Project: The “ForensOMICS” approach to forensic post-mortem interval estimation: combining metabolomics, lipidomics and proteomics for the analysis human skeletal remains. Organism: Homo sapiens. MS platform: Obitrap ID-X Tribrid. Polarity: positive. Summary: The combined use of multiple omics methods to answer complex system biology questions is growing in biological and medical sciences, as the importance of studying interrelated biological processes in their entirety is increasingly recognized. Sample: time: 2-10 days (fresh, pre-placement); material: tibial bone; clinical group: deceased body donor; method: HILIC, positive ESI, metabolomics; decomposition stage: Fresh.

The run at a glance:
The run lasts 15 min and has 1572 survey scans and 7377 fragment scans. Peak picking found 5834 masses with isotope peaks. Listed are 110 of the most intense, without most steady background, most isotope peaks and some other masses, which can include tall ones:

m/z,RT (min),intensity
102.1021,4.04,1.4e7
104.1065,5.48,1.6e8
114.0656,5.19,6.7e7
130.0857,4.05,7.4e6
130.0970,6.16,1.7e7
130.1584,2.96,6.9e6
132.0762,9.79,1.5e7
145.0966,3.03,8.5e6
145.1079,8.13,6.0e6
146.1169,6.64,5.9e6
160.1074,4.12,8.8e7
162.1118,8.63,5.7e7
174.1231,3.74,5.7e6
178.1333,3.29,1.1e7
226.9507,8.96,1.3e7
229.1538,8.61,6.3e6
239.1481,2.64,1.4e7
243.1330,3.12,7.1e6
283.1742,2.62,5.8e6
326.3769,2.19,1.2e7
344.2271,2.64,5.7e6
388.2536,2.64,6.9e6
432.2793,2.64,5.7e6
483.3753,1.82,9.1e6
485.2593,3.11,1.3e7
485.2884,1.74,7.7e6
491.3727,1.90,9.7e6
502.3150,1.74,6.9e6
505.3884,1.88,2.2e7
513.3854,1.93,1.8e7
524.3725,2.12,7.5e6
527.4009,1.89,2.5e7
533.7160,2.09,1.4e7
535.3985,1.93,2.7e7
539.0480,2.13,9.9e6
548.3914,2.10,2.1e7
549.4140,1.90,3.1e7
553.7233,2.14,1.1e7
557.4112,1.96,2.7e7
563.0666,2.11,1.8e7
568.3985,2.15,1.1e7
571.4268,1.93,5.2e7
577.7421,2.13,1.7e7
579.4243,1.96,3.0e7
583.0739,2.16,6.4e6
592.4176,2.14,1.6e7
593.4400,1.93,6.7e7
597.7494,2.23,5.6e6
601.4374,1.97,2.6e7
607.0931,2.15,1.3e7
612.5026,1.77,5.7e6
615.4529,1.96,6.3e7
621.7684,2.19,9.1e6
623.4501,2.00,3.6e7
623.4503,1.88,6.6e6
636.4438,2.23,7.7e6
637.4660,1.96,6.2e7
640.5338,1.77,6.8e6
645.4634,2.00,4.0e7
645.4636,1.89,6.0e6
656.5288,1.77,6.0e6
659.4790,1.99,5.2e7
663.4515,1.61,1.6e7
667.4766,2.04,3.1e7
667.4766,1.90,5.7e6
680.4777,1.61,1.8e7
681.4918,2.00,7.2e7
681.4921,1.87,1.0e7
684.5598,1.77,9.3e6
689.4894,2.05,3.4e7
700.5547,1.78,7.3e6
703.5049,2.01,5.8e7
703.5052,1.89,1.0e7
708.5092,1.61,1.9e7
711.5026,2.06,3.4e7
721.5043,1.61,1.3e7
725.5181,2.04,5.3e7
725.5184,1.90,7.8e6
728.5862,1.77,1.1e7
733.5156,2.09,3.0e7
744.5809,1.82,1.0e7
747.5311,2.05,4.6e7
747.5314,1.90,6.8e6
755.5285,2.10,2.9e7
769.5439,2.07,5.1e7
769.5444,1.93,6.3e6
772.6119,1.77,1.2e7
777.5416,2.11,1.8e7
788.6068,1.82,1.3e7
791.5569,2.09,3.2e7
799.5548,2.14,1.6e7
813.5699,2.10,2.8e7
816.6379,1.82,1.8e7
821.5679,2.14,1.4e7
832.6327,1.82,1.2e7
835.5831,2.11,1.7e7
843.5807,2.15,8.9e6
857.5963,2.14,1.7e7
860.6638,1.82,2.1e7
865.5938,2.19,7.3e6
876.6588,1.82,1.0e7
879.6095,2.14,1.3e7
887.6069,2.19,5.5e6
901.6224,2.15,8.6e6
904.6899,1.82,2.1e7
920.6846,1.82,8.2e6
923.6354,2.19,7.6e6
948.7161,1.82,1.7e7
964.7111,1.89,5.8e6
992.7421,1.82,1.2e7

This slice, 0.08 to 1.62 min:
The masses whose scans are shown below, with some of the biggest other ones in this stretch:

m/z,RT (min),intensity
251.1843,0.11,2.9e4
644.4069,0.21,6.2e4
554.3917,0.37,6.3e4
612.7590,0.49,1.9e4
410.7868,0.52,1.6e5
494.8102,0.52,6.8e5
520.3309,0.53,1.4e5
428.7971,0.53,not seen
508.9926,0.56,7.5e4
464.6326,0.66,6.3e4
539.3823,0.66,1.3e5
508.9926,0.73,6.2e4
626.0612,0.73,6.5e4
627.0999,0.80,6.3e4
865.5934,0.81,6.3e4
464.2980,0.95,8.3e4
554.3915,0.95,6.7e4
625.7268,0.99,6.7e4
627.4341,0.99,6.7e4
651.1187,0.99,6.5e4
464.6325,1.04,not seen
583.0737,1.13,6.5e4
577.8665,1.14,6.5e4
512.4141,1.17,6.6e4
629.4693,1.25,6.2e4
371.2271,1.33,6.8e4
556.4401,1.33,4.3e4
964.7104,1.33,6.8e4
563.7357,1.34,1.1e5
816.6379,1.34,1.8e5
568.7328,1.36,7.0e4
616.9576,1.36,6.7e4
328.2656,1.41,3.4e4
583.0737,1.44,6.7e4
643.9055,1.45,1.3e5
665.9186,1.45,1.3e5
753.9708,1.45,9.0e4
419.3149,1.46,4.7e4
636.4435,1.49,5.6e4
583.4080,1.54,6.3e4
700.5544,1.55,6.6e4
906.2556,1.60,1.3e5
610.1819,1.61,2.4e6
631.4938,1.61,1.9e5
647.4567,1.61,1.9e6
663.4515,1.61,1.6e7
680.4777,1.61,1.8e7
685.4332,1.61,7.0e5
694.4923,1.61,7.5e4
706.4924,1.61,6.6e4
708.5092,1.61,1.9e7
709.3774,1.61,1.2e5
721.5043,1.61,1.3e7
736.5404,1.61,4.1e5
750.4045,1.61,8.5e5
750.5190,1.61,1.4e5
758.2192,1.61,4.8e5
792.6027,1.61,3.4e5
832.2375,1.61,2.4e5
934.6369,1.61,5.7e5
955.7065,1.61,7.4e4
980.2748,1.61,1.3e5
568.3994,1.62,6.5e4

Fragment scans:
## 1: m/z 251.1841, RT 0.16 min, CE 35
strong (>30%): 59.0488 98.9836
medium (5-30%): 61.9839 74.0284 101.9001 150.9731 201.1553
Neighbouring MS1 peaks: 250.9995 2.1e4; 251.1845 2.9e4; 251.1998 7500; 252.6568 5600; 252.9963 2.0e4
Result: Composition C12H27O5+; not identified further. A better scan would help confirm this. Much of the strong signal is not assigned to this ion.

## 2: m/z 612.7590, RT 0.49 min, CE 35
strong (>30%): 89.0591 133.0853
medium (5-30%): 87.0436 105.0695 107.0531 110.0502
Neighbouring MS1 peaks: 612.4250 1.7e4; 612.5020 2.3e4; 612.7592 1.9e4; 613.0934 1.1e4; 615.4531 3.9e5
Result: No annotation. The spectrum may be mixed.

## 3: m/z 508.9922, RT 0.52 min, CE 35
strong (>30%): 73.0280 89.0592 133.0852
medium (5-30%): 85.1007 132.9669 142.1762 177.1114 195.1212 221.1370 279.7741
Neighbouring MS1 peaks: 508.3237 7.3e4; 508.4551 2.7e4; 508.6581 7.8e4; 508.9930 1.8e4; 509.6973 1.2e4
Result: Unassigned. The spectrum may be mixed.

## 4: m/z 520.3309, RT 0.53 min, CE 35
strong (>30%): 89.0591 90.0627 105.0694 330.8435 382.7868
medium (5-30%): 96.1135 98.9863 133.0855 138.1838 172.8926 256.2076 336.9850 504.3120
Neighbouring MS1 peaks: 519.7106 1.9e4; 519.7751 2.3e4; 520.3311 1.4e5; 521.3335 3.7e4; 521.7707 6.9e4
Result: Ion formula probably C22H50NO12+. The call may need more than this one scan. Much of the strong signal is not assigned to this ion.

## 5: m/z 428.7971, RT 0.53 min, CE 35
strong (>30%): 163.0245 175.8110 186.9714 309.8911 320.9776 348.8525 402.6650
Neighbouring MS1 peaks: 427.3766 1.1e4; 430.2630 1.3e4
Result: Likely inorganic or metal-containing ion.

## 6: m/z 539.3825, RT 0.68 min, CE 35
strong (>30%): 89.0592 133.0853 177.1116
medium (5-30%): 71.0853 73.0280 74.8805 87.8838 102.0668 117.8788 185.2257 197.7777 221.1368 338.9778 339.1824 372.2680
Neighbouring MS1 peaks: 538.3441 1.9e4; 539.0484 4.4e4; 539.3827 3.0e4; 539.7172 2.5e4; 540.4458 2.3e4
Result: Ion formula probably C33H51N2O4+. The spectrum may be mixed.
Peak assignments:
  71.0853 = C5H11+
  73.0280 = C3H5O2+
  185.2257 = C13H29+

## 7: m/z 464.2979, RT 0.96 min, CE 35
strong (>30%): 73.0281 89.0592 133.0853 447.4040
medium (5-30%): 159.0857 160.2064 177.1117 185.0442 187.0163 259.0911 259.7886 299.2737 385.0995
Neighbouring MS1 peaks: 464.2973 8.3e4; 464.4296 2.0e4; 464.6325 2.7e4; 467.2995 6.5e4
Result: Ion formula probably C26H42NO6+. A better scan would help confirm this.
Peak assignments:
  73.0281 = C3H5O2+
  185.0442 = C8H9O5+

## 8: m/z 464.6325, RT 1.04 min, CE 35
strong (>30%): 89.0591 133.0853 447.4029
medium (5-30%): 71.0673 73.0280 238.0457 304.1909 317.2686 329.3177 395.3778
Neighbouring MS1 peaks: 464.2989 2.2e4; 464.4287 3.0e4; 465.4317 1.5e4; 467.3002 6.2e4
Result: Unknown.

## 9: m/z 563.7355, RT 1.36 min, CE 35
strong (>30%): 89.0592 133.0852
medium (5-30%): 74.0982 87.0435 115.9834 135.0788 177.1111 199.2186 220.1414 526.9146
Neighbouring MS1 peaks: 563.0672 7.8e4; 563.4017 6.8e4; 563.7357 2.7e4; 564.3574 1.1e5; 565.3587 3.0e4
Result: No annotation. The spectrum may be mixed.

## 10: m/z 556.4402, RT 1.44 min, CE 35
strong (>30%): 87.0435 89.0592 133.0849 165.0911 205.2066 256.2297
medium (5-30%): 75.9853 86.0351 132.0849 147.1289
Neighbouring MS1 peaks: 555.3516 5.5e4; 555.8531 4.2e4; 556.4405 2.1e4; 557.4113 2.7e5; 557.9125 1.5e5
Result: C28H62NO9+; most likely C28H58O9 as [M+NH4]+. No structure assigned.
Possible structures for C28H58O9 [M+NH4]+ (probability):
  49% Octaethylene glycol monododecyl ether, CCCCCCCCCCCCOCCOCCOCCOCCOCCOCCOCCOCCO
  14% CCCCCCOCCOCCOCCOCCOCCOCCOCCOCCOCCCCCC
  12% CCCCCCCOCCOCCOCCOCCOCCOCCOCCOCCOCCCCC
  25% none of these
Peak assignments:
  87.0435 = C4H7O2+
  89.0592 = C4H9O2+
  133.0849 = C6H13O3+
  165.0911 = C10H13O2+

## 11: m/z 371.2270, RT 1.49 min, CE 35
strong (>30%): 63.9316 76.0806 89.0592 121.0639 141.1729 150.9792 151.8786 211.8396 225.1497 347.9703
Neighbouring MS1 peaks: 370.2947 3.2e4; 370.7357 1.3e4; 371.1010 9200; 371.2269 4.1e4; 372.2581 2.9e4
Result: Composition C16H35O9+; not identified further. A better scan would help confirm this. Much of the strong signal is not assigned to this ion.

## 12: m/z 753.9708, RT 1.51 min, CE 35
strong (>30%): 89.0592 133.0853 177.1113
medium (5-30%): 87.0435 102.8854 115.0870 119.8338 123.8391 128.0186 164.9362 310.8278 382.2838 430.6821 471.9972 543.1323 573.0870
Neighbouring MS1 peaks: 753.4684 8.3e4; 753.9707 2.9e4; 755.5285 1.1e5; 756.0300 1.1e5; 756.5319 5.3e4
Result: Unassigned. The spectrum may be mixed.

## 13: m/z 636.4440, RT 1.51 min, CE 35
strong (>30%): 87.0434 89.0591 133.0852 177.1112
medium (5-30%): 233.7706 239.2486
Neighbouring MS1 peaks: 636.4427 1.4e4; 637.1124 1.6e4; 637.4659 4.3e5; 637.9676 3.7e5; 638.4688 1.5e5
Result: Formula candidates: C36H62NO8+, score 0.46.

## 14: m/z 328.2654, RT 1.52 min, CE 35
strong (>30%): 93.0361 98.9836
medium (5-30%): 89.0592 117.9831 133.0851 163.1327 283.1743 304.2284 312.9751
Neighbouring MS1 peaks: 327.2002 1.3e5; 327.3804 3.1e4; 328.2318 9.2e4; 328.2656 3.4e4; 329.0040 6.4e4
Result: No annotation. The spectrum may be mixed.

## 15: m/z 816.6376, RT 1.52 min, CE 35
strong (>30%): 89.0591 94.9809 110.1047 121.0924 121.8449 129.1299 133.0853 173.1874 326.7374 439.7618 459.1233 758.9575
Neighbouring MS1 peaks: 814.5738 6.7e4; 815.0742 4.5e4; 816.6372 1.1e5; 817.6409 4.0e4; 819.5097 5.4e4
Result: Ion formula probably C42H90NO13+. Much of the strong signal is not assigned to this ion.

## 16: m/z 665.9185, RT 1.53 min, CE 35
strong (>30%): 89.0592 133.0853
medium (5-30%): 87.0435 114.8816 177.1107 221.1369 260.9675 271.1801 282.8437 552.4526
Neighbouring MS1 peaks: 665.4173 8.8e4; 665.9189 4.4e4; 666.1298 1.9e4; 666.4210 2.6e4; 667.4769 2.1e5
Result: No annotation. The spectrum may be mixed.

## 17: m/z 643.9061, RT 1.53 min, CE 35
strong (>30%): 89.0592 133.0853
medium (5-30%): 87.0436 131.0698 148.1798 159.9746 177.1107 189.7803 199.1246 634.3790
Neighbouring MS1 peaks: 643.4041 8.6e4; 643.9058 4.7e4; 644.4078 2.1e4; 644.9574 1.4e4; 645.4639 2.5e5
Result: No confident match or formula. The spectrum may be mixed.

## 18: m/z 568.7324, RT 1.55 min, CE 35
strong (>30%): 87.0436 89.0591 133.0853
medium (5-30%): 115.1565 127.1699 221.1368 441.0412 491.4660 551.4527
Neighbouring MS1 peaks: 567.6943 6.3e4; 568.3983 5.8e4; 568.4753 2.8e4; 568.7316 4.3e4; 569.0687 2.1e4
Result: Unassigned. The spectrum may be mixed.

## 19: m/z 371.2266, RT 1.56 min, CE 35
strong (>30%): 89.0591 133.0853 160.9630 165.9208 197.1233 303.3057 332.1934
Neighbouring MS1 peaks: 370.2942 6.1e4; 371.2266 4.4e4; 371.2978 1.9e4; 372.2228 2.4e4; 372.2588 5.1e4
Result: Ion formula probably C16H35O9+. This ion alone may not settle the call. Much of the strong signal is not assigned to this ion.

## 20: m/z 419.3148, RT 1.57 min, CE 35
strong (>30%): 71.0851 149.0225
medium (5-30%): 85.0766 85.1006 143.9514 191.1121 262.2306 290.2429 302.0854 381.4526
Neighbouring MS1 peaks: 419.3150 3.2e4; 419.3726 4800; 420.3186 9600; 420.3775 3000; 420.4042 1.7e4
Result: Likely Diisononyl phthalate, CC(C)CCCCCCOC(=O)c1ccccc1C(=O)OCCCCCCC(C)C or a close isomer (C26H42O4, [M+H]+). Class: Benzene and substituted derivatives.
Possible structures for C26H42O4 [M+H]+ (probability):
  32% Diisononyl phthalate, CC(C)CCCCCCOC(=O)c1ccccc1C(=O)OCCCCCCC(C)C
  9% Bis(3,5,5-trimethylhexyl) phthalate, CC(CCOC(=O)c1ccccc1C(=O)OCCC(C)CC(C)(C)C)CC(C)(C)C
  5% bis(2,4-dimethylheptyl) benzene-1,2-dicarboxylate, CCCC(C)CC(C)COC(=O)c1ccccc1C(=O)OCC(C)CC(C)CCC
  4% Dinonyl phthalate, CCCCCCCCCOC(=O)c1ccccc1C(=O)OCCCCCCCCC
  50% none of these
Peak assignments:
  71.0851 = C5H11+
  85.1006 = C6H13+
  149.0225 = C8H5O3+

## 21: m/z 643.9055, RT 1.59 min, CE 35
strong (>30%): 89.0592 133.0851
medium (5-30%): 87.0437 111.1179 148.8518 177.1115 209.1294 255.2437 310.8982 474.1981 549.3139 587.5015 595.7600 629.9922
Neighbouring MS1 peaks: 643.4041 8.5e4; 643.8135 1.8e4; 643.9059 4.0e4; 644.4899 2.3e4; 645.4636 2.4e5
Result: Unknown. The spectrum may be mixed.

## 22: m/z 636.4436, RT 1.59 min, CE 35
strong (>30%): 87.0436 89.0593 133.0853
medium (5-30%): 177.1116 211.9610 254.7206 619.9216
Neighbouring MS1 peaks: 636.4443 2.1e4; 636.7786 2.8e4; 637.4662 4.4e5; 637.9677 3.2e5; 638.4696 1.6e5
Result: Formula candidates: C36H62NO8+, score 0.16. The spectrum may be mixed.

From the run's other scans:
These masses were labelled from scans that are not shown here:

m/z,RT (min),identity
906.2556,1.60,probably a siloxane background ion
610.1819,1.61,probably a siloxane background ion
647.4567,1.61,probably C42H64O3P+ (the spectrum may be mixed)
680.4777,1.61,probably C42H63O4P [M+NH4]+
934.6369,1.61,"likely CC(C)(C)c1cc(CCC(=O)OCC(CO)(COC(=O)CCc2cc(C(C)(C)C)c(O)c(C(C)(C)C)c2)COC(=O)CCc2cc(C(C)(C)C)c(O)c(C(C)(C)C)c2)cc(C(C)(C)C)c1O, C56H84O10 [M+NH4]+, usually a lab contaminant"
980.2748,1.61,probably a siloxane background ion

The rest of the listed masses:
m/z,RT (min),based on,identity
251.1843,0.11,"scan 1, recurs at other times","probably C12H27O5+ (the spectrum may be mixed) (perhaps background, or a peak's tail)"
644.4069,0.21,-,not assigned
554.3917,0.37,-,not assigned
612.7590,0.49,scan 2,not assigned
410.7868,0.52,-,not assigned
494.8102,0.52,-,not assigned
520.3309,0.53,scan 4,tentatively C22H50NO12+ (the spectrum may be mixed)
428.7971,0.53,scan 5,"probably an inorganic or metal-containing ion (not in the survey scan, so doubtful)"
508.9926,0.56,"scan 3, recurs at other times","not assigned (perhaps background, or a peak's tail)"
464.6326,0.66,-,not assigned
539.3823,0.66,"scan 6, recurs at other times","tentatively C33H51N2O4+ (the spectrum may be mixed) (perhaps background, or a peak's tail)"
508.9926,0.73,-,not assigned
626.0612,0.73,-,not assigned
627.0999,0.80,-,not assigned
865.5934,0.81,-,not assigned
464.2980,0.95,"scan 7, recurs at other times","tentatively C26H42NO6+ (perhaps background, or a peak's tail)"
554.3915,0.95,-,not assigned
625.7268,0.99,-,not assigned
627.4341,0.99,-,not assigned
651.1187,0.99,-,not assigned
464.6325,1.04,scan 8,not assigned
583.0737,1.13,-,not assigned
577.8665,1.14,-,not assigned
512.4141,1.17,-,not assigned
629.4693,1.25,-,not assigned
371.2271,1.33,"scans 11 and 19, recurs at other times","probably C16H35O9+ (the spectrum may be mixed) (perhaps background, or a peak's tail)"
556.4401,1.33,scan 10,probably C28H58O9 [M+NH4]+
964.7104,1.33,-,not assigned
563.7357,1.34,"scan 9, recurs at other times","not assigned (perhaps background, or a peak's tail)"
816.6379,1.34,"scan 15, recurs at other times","tentatively C42H90NO13+ (the spectrum may be mixed) (perhaps background, or a peak's tail)"
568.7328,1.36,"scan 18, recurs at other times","not assigned (perhaps background, or a peak's tail)"
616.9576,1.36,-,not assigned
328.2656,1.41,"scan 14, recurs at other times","not assigned (perhaps background, or a peak's tail)"
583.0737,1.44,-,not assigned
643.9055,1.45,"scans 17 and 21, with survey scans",probably an isotope peak of 643.4039
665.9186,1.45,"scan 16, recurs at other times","not assigned (perhaps background, or a peak's tail)"
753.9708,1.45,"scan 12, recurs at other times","not assigned (perhaps background, or a peak's tail)"
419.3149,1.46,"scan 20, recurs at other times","likely Diisononyl phthalate or an isomer, C26H42O4 [M+H]+, usually a lab contaminant (perhaps background, or a peak's tail)"
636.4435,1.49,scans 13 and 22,not assigned
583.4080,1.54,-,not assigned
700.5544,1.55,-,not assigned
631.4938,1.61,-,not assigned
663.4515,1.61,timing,probably [M+H]+ of the molecule that gives 680.4777 (C42H63O4P)
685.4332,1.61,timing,probably [M+Na]+ of the molecule that gives 680.4777 (C42H63O4P)
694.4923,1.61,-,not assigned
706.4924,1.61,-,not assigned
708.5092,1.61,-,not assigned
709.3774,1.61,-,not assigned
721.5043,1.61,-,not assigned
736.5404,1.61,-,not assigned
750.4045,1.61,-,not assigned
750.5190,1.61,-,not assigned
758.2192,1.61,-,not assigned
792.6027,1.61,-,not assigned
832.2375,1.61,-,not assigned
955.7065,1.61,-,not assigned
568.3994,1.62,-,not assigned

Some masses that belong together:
- At 1.61 min, 3 masses probably come from one molecule, C42H63O4P: 680.4777 [M+NH4]+, 663.4515 [M+H]+ and 685.4332 [M+Na]+.